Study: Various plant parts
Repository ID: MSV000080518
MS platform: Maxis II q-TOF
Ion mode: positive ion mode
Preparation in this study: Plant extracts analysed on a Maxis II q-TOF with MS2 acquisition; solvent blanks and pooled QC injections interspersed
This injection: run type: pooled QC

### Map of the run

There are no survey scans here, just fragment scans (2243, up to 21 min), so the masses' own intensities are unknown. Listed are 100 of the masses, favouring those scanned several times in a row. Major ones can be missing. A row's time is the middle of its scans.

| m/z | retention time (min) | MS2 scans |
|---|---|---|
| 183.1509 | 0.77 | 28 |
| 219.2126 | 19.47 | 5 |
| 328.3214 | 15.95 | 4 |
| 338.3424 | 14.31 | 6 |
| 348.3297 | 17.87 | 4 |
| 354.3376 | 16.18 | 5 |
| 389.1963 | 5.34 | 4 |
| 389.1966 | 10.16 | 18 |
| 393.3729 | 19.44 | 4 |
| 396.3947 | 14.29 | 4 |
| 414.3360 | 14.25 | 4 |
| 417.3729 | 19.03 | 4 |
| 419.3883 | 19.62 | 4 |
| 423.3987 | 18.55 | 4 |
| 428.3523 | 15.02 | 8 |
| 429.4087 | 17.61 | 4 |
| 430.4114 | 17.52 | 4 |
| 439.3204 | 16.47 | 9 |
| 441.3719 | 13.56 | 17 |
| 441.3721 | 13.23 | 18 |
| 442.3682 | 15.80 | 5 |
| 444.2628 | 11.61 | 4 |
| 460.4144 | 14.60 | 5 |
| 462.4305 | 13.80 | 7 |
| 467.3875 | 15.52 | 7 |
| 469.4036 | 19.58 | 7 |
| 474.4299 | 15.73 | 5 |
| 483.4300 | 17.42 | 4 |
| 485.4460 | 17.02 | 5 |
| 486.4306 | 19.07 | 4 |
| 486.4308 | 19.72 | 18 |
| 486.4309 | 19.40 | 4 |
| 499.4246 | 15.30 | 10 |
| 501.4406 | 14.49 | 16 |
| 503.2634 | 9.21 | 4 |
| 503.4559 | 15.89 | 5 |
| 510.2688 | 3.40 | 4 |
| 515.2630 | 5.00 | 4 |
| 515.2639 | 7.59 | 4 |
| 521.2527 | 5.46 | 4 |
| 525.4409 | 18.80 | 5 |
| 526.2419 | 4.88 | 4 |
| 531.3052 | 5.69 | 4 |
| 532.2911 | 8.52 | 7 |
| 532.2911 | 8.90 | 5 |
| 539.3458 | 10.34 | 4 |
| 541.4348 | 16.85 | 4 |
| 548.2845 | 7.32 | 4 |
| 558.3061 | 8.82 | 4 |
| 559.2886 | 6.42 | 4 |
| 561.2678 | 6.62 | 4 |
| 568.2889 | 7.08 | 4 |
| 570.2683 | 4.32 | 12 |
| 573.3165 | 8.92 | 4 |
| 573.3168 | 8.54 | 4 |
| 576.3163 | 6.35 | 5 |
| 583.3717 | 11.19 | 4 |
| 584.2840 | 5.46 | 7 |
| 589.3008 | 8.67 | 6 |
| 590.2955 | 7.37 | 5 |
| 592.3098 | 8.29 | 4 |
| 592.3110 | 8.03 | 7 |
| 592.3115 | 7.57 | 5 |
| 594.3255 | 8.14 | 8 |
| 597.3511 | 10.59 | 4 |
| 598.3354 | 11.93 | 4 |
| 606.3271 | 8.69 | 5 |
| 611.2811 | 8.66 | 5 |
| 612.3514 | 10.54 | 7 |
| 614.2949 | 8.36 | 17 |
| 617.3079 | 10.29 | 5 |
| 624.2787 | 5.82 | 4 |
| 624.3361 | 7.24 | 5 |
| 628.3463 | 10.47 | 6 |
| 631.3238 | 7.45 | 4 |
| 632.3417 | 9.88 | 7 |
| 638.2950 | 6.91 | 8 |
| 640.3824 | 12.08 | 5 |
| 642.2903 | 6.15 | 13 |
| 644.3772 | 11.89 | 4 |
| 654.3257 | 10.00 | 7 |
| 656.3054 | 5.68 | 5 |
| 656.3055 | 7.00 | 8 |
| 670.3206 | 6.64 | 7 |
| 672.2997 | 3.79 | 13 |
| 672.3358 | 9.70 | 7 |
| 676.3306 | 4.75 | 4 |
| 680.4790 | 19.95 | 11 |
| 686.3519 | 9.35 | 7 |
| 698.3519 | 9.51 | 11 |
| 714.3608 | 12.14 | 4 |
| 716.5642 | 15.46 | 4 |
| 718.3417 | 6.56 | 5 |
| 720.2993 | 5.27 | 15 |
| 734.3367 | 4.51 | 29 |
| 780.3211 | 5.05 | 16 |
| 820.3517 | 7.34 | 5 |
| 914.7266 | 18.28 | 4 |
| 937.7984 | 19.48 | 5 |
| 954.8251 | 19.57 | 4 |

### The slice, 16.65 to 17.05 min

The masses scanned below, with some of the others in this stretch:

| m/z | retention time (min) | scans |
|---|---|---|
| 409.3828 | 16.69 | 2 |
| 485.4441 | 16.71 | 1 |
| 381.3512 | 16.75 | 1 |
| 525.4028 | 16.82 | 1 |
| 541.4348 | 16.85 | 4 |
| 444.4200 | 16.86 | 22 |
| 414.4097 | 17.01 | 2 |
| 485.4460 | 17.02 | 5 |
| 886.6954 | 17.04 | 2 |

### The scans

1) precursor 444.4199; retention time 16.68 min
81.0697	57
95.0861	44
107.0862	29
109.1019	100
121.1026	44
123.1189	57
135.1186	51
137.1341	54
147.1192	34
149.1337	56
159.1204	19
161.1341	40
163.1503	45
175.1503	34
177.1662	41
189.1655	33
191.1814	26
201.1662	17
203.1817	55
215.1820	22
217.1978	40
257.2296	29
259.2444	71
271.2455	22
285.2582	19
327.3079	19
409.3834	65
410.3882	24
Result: C30H54NO+; most likely C30H50O as [M+NH4]+. No structure assigned. Confidence 0.95.
Chance of each structure:
2,3-Oxidosqualene, CC(C)=CCCC(C)=CCCC(C)=CCCC=C(C)CCC=C(C)CCC1OC1(C)C as [M+NH4]+, p=0.18
C=CC(C)(O)CCC=C(C)CCC=C(C)CCC=C(C)CCC=C(C)CCC=C(C)C as [M+NH4]+, p=0.04
12-hydroxysqualene, CC(C)=CCCC(C)=CCCC(C)=CCC(O)C=C(C)CCC=C(C)CCC=C(C)C as [M+NH4]+, p=0.03
CC(C)=CCCC(C)(O)C1CCC2(C)C1CCC1C3(C)CCC(N)C(C)(C)C3CCC12C as [M+H]+, p=0.03
other, p=0.72
Peaks:
81.0697 C6H9+
95.0861 C7H11+
107.0862 C8H11+
109.1019 C8H13+
121.1026 C9H13+
137.1341 C10H17+
149.1337 C11H17+
189.1655 C14H21+
259.2444 C19H31+
285.2582 C21H33+
409.3834 C30H49+ loss of H2O + NH3

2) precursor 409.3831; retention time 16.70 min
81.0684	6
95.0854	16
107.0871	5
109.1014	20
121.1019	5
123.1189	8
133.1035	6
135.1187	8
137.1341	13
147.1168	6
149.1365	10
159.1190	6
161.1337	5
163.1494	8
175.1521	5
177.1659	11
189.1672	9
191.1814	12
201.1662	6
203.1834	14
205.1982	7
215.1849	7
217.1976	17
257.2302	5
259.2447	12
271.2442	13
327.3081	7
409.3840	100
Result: Ion formula C30H49+; adduct and structure open. A better scan would help confirm this.

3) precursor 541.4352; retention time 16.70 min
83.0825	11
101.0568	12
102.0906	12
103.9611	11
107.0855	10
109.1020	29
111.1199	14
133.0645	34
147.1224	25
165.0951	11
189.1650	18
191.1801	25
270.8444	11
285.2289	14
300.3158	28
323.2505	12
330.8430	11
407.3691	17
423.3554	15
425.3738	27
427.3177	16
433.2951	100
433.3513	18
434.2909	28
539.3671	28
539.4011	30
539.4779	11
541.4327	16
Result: By mass alone: 109.1020 C8H13+. Candidate ion formulas, none certain: C34H57N2O3+ 0.08.

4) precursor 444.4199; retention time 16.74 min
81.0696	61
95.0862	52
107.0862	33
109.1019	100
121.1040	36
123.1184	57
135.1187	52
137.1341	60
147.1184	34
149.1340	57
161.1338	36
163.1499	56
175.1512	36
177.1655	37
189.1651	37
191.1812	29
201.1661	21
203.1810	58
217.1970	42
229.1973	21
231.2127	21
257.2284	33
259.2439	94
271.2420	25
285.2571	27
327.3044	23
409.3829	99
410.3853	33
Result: C30H54NO+; most likely C30H50O as [M+NH4]+. No structure assigned. Confidence 0.95.
Chance of each structure:
2,3-Oxidosqualene, CC(C)=CCCC(C)=CCCC(C)=CCCC=C(C)CCC=C(C)CCC1OC1(C)C as [M+NH4]+, p=0.18
C=CC(C)(O)CCC=C(C)CCC=C(C)CCC=C(C)CCC=C(C)CCC=C(C)C as [M+NH4]+, p=0.04
12-hydroxysqualene, CC(C)=CCCC(C)=CCCC(C)=CCC(O)C=C(C)CCC=C(C)CCC=C(C)C as [M+NH4]+, p=0.03
CC(C)=CCCC(C)(O)C1CCC2(C)C1CCC1C3(C)CCC(N)C(C)(C)C3CCC12C as [M+H]+, p=0.03
other, p=0.72
Peaks:
81.0696 C6H9+
95.0862 C7H11+
107.0862 C8H11+
109.1019 C8H13+
123.1184 C9H15+
137.1341 C10H17+
147.1184 C11H15+
149.1340 C11H17+
161.1338 C12H17+
189.1651 C14H21+
191.1812 C14H23+
203.1810 C15H23+
217.1970 C16H25+
229.1973 C17H25+
231.2127 C17H27+
257.2284 C19H29+
259.2439 C19H31+
271.2420 C20H31+
285.2571 C21H33+
327.3044 C24H39+
409.3829 C30H49+ loss of H2O + NH3

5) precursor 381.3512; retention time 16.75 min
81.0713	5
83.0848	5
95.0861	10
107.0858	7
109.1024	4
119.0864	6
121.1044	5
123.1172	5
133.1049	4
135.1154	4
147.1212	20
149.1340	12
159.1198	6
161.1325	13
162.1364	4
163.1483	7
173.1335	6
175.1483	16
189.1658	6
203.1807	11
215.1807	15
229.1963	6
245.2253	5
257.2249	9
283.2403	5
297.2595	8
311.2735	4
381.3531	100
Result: Ion formula C28H45+; adduct and structure open. Confidence 1.00. Likely class: Steroids and steroid derivatives.
Chance of each structure:
24-Methylenecholesterol, C=C(CCC(C)C1CCC2C3CC=C4CC(O)CCC4(C)C3CCC12C)C(C)C as [M+H-H2O]+, p=0.07
CC(CC1=CCCCC1)C1CCC2C3CC=C4CCCCC4(C)C3CCC12C as [M+H]+, p=0.04
CC(C=CC(C)C(C)C)=C1CCC2C3CC=C4CCCCC4(C)C3CCC12C as [M+H]+, p=0.03
CCC(C)(O)CCCC(C)C1CCC2C3CC=C4CC(O)CCC4(C)C3CCC12C as [M+H-2H2O]+, p=0.03
other, p=0.83
Peaks:
81.0713 C6H9+
83.0848 C6H11+
95.0861 C7H11+
107.0858 C8H11+
109.1024 C8H13+
119.0864 C9H11+
123.1172 C9H15+
135.1154 C10H15+
149.1340 C11H17+
161.1325 C12H17+
163.1483 C12H19+
173.1335 C13H17+
175.1483 C13H19+
203.1807 C15H23+
215.1807 C16H23+
229.1963 C17H25+
245.2253 C18H29+
257.2249 C19H29+
283.2403 C21H31+ loss of C7H14
297.2595 C22H33+ loss of C6H12
311.2735 C23H35+ loss of C5H10
381.3531 C28H45+ (precursor)

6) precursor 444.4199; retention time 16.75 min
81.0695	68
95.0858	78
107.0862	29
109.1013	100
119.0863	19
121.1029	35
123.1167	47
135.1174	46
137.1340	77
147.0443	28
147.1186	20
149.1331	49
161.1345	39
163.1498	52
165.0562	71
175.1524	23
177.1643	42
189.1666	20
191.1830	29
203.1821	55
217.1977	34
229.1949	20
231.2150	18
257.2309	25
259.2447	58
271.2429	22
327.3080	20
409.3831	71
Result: Ion formula C30H54NO+; adduct and structure open. Confidence 1.00. Likely class: Prenol lipids.
Peaks:
81.0695 C6H9+
95.0858 C7H11+
107.0862 C8H11+
109.1013 C8H13+
119.0863 C9H11+
123.1167 C9H15+
135.1174 C10H15+
137.1340 C10H17+
149.1331 C11H17+
177.1643 C13H21+
229.1949 C17H25+
271.2429 C20H31+
409.3831 C30H49+ loss of H2O + NH3

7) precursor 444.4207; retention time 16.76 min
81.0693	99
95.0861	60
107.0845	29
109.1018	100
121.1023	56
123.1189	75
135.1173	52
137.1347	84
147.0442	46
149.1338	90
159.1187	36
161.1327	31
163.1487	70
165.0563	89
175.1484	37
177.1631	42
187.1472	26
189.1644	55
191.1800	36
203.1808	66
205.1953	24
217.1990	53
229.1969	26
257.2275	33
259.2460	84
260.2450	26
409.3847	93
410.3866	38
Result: C30H54NO+; most likely C30H50O as [M+NH4]+. No structure assigned. Confidence 0.94.
Chance of each structure:
2,3-Oxidosqualene, CC(C)=CCCC(C)=CCCC(C)=CCCC=C(C)CCC=C(C)CCC1OC1(C)C as [M+NH4]+, p=0.18
C=CC(C)(O)CCC=C(C)CCC=C(C)CCC=C(C)CCC=C(C)CCC=C(C)C as [M+NH4]+, p=0.04
12-hydroxysqualene, CC(C)=CCCC(C)=CCCC(C)=CCC(O)C=C(C)CCC=C(C)CCC=C(C)C as [M+NH4]+, p=0.03
CC(C)=CCCC(C)(O)C1CCC2(C)C1CCC1C3(C)CCC(N)C(C)(C)C3CCC12C as [M+H]+, p=0.03
other, p=0.72
Peaks:
81.0693 C6H9+
95.0861 C7H11+
107.0845 C8H11+
109.1018 C8H13+
121.1023 C9H13+
135.1173 C10H15+
149.1338 C11H17+
161.1327 C12H17+
163.1487 C12H19+
175.1484 C13H19+
177.1631 C13H21+
187.1472 C14H19+
189.1644 C14H21+
191.1800 C14H23+
203.1808 C15H23+
205.1953 C15H25+
229.1969 C17H25+
257.2275 C19H29+
409.3847 C30H49+ loss of H2O + NH3

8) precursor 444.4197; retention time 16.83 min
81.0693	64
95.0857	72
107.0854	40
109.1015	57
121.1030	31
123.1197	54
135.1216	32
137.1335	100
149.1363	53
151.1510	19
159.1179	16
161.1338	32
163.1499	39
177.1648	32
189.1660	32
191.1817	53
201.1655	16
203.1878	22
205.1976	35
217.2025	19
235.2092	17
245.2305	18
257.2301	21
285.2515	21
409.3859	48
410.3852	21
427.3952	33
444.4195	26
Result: C30H54NO+; most likely C30H50O as [M+NH4]+. No structure assigned. A better scan would help confirm this. Confidence 0.82.
Peaks:
81.0693 C6H9+
95.0857 C7H11+
107.0854 C8H11+
109.1015 C8H13+
137.1335 C10H17+
159.1179 C12H15+
161.1338 C12H17+
177.1648 C13H21+
201.1655 C15H21+
409.3859 C30H49+ loss of H2O + NH3
427.3952 C30H51O+ loss of NH3
444.4195 C30H54NO+ (precursor)

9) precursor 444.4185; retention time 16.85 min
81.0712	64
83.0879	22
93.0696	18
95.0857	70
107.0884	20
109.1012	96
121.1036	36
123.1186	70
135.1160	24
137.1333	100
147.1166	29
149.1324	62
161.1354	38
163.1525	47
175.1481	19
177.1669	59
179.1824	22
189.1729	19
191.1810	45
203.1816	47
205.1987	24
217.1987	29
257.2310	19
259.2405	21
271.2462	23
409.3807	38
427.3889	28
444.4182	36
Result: Ion formula C30H54NO+; adduct and structure open. Confidence 1.00.
Peaks:
81.0712 C6H9+
93.0696 C7H9+
95.0857 C7H11+
109.1012 C8H13+
135.1160 C10H15+
137.1333 C10H17+
147.1166 C11H15+
149.1324 C11H17+
175.1481 C13H19+
191.1810 C14H23+
259.2405 C19H31+
409.3807 C30H49+ loss of H2O + NH3
427.3889 C30H51O+ loss of NH3
444.4182 C30H54NO+ (precursor)

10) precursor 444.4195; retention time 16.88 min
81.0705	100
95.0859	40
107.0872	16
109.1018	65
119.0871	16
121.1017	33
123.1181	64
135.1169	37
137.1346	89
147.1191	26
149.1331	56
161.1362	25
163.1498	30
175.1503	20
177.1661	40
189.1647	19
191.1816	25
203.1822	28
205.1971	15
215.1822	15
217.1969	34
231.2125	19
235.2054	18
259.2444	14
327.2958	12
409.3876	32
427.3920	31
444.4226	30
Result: Ion formula C30H54NO+; adduct and structure open. Confidence 1.00.
Chance of each structure:
2,3-Oxidosqualene, CC(C)=CCCC(C)=CCCC(C)=CCCC=C(C)CCC=C(C)CCC1OC1(C)C as [M+NH4]+, p=0.26
CC(C)=CCCC(C)(O)C1CCC2(C)C1CCC1C3(C)CCC(N)C(C)(C)C3CCC12C as [M+H]+, p=0.04
other, p=0.70
Peaks:
81.0705 C6H9+
95.0859 C7H11+
107.0872 C8H11+
109.1018 C8H13+
119.0871 C9H11+
121.1017 C9H13+
123.1181 C9H15+
135.1169 C10H15+
149.1331 C11H17+
189.1647 C14H21+
205.1971 C15H25+
217.1969 C16H25+
231.2125 C17H27+
235.2054 C16H27O+
259.2444 C19H31+
427.3920 C30H51O+ loss of NH3
444.4226 C30H54NO+ (precursor)

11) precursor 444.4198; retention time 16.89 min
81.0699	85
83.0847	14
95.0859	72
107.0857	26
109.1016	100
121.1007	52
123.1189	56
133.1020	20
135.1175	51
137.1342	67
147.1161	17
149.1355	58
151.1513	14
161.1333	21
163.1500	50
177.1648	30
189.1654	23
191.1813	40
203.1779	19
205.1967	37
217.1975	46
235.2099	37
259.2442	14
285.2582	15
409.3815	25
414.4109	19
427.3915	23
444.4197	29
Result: Ion formula C30H54NO+; adduct and structure open. Confidence 1.00.
Chance of each structure:
2,3-Oxidosqualene, CC(C)=CCCC(C)=CCCC(C)=CCCC=C(C)CCC=C(C)CCC1OC1(C)C as [M+NH4]+, p=0.26
CC(C)=CCCC(C)(O)C1CCC2(C)C1CCC1C3(C)CCC(N)C(C)(C)C3CCC12C as [M+H]+, p=0.04
other, p=0.70
Peaks:
81.0699 C6H9+
83.0847 C6H11+
95.0859 C7H11+
107.0857 C8H11+
109.1016 C8H13+
121.1007 C9H13+
133.1020 C10H13+
135.1175 C10H15+
147.1161 C11H15+
161.1333 C12H17+
177.1648 C13H21+
189.1654 C14H21+
191.1813 C14H23+
203.1779 C15H23+
205.1967 C15H25+
259.2442 C19H31+
285.2582 C21H33+
409.3815 C30H49+ loss of H2O + NH3
414.4109 C29H52N+ loss of CH2O
427.3915 C30H51O+ loss of NH3
444.4197 C30H54NO+ (precursor)

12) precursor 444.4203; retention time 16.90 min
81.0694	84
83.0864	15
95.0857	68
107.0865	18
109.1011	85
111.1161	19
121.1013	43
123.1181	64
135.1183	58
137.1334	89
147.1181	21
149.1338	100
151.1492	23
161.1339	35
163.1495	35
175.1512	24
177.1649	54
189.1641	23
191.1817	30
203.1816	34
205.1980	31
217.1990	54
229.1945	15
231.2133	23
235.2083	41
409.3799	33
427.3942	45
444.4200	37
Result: Ion formula C30H54NO+; adduct and structure open. Confidence 1.00.
Chance of each structure:
2,3-Oxidosqualene, CC(C)=CCCC(C)=CCCC(C)=CCCC=C(C)CCC=C(C)CCC1OC1(C)C as [M+NH4]+, p=0.26
CC(C)=CCCC(C)(O)C1CCC2(C)C1CCC1C3(C)CCC(N)C(C)(C)C3CCC12C as [M+H]+, p=0.04
other, p=0.70
Peaks:
81.0694 C6H9+
83.0864 C6H11+
95.0857 C7H11+
107.0865 C8H11+
109.1011 C8H13+
111.1161 C8H15+
121.1013 C9H13+
123.1181 C9H15+
135.1183 C10H15+
137.1334 C10H17+
147.1181 C11H15+
149.1338 C11H17+
151.1492 C11H19+
161.1339 C12H17+
163.1495 C12H19+
177.1649 C13H21+
189.1641 C14H21+
229.1945 C17H25+
409.3799 C30H49+ loss of H2O + NH3
427.3942 C30H51O+ loss of NH3
444.4200 C30H54NO+ (precursor)

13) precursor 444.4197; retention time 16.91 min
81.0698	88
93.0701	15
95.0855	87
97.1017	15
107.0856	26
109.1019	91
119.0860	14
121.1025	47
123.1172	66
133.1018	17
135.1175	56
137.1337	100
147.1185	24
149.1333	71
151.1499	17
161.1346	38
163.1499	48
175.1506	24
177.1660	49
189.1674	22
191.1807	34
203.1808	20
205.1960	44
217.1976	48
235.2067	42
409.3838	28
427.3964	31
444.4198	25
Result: C30H54NO+; most likely C30H50O as [M+NH4]+. No structure assigned. Confidence 0.92.
Chance of each structure:
2,3-Oxidosqualene, CC(C)=CCCC(C)=CCCC(C)=CCCC=C(C)CCC=C(C)CCC1OC1(C)C as [M+NH4]+, p=0.18
C=CC(C)(O)CCC=C(C)CCC=C(C)CCC=C(C)CCC=C(C)CCC=C(C)C as [M+NH4]+, p=0.04
12-hydroxysqualene, CC(C)=CCCC(C)=CCCC(C)=CCC(O)C=C(C)CCC=C(C)CCC=C(C)C as [M+NH4]+, p=0.03
CC(C)=CCCC(C)(O)C1CCC2(C)C1CCC1C3(C)CCC(N)C(C)(C)C3CCC12C as [M+H]+, p=0.03
other, p=0.72
Peaks:
81.0698 C6H9+
93.0701 C7H9+
95.0855 C7H11+
97.1017 C7H13+
107.0856 C8H11+
109.1019 C8H13+
119.0860 C9H11+
121.1025 C9H13+
123.1172 C9H15+
133.1018 C10H13+
135.1175 C10H15+
137.1337 C10H17+
149.1333 C11H17+
191.1807 C14H23+
203.1808 C15H23+
205.1960 C15H25+
235.2067 C16H27O+
409.3838 C30H49+ loss of H2O + NH3
427.3964 C30H51O+ loss of NH3
444.4198 C30H54NO+ (precursor)

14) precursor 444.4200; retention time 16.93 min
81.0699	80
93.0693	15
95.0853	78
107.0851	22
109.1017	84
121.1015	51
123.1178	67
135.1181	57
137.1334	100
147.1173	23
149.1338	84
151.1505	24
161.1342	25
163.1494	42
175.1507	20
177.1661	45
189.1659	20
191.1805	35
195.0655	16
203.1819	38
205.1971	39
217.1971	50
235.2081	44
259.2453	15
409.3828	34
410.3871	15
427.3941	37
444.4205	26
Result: Ion formula C30H54NO+; adduct and structure open. Confidence 1.00. Likely class: Prenol lipids.
Peaks:
81.0699 C6H9+
93.0693 C7H9+
95.0853 C7H11+
107.0851 C8H11+
109.1017 C8H13+
121.1015 C9H13+
123.1178 C9H15+
135.1181 C10H15+
137.1334 C10H17+
147.1173 C11H15+
149.1338 C11H17+
163.1494 C12H19+
191.1805 C14H23+
205.1971 C15H25+
217.1971 C16H25+
409.3828 C30H49+ loss of H2O + NH3
427.3941 C30H51O+ loss of NH3
444.4205 C30H54NO+ (precursor)

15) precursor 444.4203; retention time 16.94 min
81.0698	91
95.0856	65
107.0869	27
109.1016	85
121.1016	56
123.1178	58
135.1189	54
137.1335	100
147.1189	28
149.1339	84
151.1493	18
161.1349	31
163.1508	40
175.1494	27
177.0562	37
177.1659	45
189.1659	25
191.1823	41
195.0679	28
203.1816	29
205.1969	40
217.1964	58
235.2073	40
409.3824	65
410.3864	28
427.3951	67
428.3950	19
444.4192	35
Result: Ion formula C30H54NO+; adduct and structure open. Confidence 1.00.
Chance of each structure:
2,3-Oxidosqualene, CC(C)=CCCC(C)=CCCC(C)=CCCC=C(C)CCC=C(C)CCC1OC1(C)C as [M+NH4]+, p=0.26
CC(C)=CCCC(C)(O)C1CCC2(C)C1CCC1C3(C)CCC(N)C(C)(C)C3CCC12C as [M+H]+, p=0.04
other, p=0.70
Peaks:
81.0698 C6H9+
95.0856 C7H11+
107.0869 C8H11+
109.1016 C8H13+
121.1016 C9H13+
123.1178 C9H15+
137.1335 C10H17+
149.1339 C11H17+
151.1493 C11H19+
175.1494 C13H19+
205.1969 C15H25+
217.1964 C16H25+
235.2073 C16H27O+
409.3824 C30H49+ loss of H2O + NH3
427.3951 C30H51O+ loss of NH3
444.4192 C30H54NO+ (precursor)

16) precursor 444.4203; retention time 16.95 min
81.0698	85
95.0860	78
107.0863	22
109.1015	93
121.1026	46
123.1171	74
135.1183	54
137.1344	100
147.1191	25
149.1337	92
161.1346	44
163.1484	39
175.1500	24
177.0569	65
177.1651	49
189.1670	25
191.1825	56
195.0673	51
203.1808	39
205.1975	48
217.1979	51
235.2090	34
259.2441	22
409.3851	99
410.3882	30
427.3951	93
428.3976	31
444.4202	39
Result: C30H54NO+; most likely C30H50O as [M+NH4]+. No structure assigned. Confidence 0.86.
Peaks:
81.0698 C6H9+
95.0860 C7H11+
107.0863 C8H11+
109.1015 C8H13+
121.1026 C9H13+
123.1171 C9H15+
135.1183 C10H15+
149.1337 C11H17+
163.1484 C12H19+
177.1651 C13H21+
203.1808 C15H23+
259.2441 C19H31+
409.3851 C30H49+ loss of H2O + NH3
427.3951 C30H51O+ loss of NH3
444.4202 C30H54NO+ (precursor)

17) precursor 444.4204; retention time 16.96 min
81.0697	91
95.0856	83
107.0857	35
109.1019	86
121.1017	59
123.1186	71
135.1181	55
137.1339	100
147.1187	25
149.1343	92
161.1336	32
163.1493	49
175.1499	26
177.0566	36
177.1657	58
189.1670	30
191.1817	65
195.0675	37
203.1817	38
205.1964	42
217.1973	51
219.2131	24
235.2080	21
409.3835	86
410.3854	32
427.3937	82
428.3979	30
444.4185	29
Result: Ion formula C30H54NO+; adduct and structure open. Confidence 1.00.
Chance of each structure:
2,3-Oxidosqualene, CC(C)=CCCC(C)=CCCC(C)=CCCC=C(C)CCC=C(C)CCC1OC1(C)C as [M+NH4]+, p=0.26
CC(C)=CCCC(C)(O)C1CCC2(C)C1CCC1C3(C)CCC(N)C(C)(C)C3CCC12C as [M+H]+, p=0.04
other, p=0.70
Peaks:
81.0697 C6H9+
95.0856 C7H11+
107.0857 C8H11+
109.1019 C8H13+
121.1017 C9H13+
135.1181 C10H15+
137.1339 C10H17+
161.1336 C12H17+
163.1493 C12H19+
175.1499 C13H19+
205.1964 C15H25+
409.3835 C30H49+ loss of H2O + NH3
427.3937 C30H51O+ loss of NH3
444.4185 C30H54NO+ (precursor)

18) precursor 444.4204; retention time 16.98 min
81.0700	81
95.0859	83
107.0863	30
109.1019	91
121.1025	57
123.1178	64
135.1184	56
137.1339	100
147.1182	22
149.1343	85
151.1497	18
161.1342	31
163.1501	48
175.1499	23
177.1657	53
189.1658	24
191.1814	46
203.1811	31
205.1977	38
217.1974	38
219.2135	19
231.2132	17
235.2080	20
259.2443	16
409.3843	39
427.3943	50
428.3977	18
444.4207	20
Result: C30H54NO+; most likely C30H50O as [M+NH4]+. No structure assigned. Confidence 0.93.
Chance of each structure:
2,3-Oxidosqualene, CC(C)=CCCC(C)=CCCC(C)=CCCC=C(C)CCC=C(C)CCC1OC1(C)C as [M+NH4]+, p=0.18
C=CC(C)(O)CCC=C(C)CCC=C(C)CCC=C(C)CCC=C(C)CCC=C(C)C as [M+NH4]+, p=0.04
12-hydroxysqualene, CC(C)=CCCC(C)=CCCC(C)=CCC(O)C=C(C)CCC=C(C)CCC=C(C)C as [M+NH4]+, p=0.03
CC(C)=CCCC(C)(O)C1CCC2(C)C1CCC1C3(C)CCC(N)C(C)(C)C3CCC12C as [M+H]+, p=0.03
other, p=0.72
Peaks:
81.0700 C6H9+
95.0859 C7H11+
107.0863 C8H11+
109.1019 C8H13+
121.1025 C9H13+
123.1178 C9H15+
135.1184 C10H15+
137.1339 C10H17+
147.1182 C11H15+
151.1497 C11H19+
175.1499 C13H19+
203.1811 C15H23+
235.2080 C16H27O+
259.2443 C19H31+
409.3843 C30H49+ loss of H2O + NH3
427.3943 C30H51O+ loss of NH3
444.4207 C30H54NO+ (precursor)

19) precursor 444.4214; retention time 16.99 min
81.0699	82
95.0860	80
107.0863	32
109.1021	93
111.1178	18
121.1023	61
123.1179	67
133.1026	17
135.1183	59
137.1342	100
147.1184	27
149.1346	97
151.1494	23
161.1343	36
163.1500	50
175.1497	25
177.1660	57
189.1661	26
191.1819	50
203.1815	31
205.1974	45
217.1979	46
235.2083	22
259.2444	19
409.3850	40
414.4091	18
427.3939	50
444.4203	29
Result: C30H54NO+; most likely C30H50O as [M+NH4]+. No structure assigned. Confidence 0.93.
Chance of each structure:
2,3-Oxidosqualene, CC(C)=CCCC(C)=CCCC(C)=CCCC=C(C)CCC=C(C)CCC1OC1(C)C as [M+NH4]+, p=0.18
C=CC(C)(O)CCC=C(C)CCC=C(C)CCC=C(C)CCC=C(C)CCC=C(C)C as [M+NH4]+, p=0.04
12-hydroxysqualene, CC(C)=CCCC(C)=CCCC(C)=CCC(O)C=C(C)CCC=C(C)CCC=C(C)C as [M+NH4]+, p=0.03
CC(C)=CCCC(C)(O)C1CCC2(C)C1CCC1C3(C)CCC(N)C(C)(C)C3CCC12C as [M+H]+, p=0.03
other, p=0.72
Peaks:
81.0699 C6H9+
95.0860 C7H11+
107.0863 C8H11+
109.1021 C8H13+
111.1178 C8H15+
121.1023 C9H13+
123.1179 C9H15+
133.1026 C10H13+
135.1183 C10H15+
147.1184 C11H15+
151.1494 C11H19+
175.1497 C13H19+
259.2444 C19H31+
409.3850 C30H49+ loss of H2O + NH3
414.4091 C29H52N+ loss of CH2O
427.3939 C30H51O+ loss of NH3
444.4203 C30H54NO+ (precursor)

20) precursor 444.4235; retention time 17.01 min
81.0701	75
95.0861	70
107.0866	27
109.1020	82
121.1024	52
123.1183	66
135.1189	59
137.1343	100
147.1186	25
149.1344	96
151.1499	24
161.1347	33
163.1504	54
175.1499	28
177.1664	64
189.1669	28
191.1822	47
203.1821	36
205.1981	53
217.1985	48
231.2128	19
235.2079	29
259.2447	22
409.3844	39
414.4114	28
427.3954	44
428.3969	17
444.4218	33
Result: Ion formula C30H54NO+; adduct and structure open. A better scan would help confirm this. Some main peaks are unassigned, so the spectrum may be mixed.

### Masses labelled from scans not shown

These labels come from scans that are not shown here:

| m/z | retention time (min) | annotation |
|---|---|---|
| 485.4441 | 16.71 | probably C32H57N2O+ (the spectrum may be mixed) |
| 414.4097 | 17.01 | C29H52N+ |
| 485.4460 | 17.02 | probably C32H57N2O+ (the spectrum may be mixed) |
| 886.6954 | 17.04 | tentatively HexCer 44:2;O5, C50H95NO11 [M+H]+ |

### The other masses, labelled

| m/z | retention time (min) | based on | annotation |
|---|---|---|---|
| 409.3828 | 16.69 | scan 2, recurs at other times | probably C30H49+ (perhaps background, or a peak's tail) |
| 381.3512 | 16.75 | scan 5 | C28H45+ |
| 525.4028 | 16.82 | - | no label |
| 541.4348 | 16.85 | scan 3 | no label |
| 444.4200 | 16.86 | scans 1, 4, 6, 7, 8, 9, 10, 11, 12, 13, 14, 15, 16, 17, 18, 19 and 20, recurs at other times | probably C30H50O [M+NH4]+ (perhaps background, or a peak's tail) |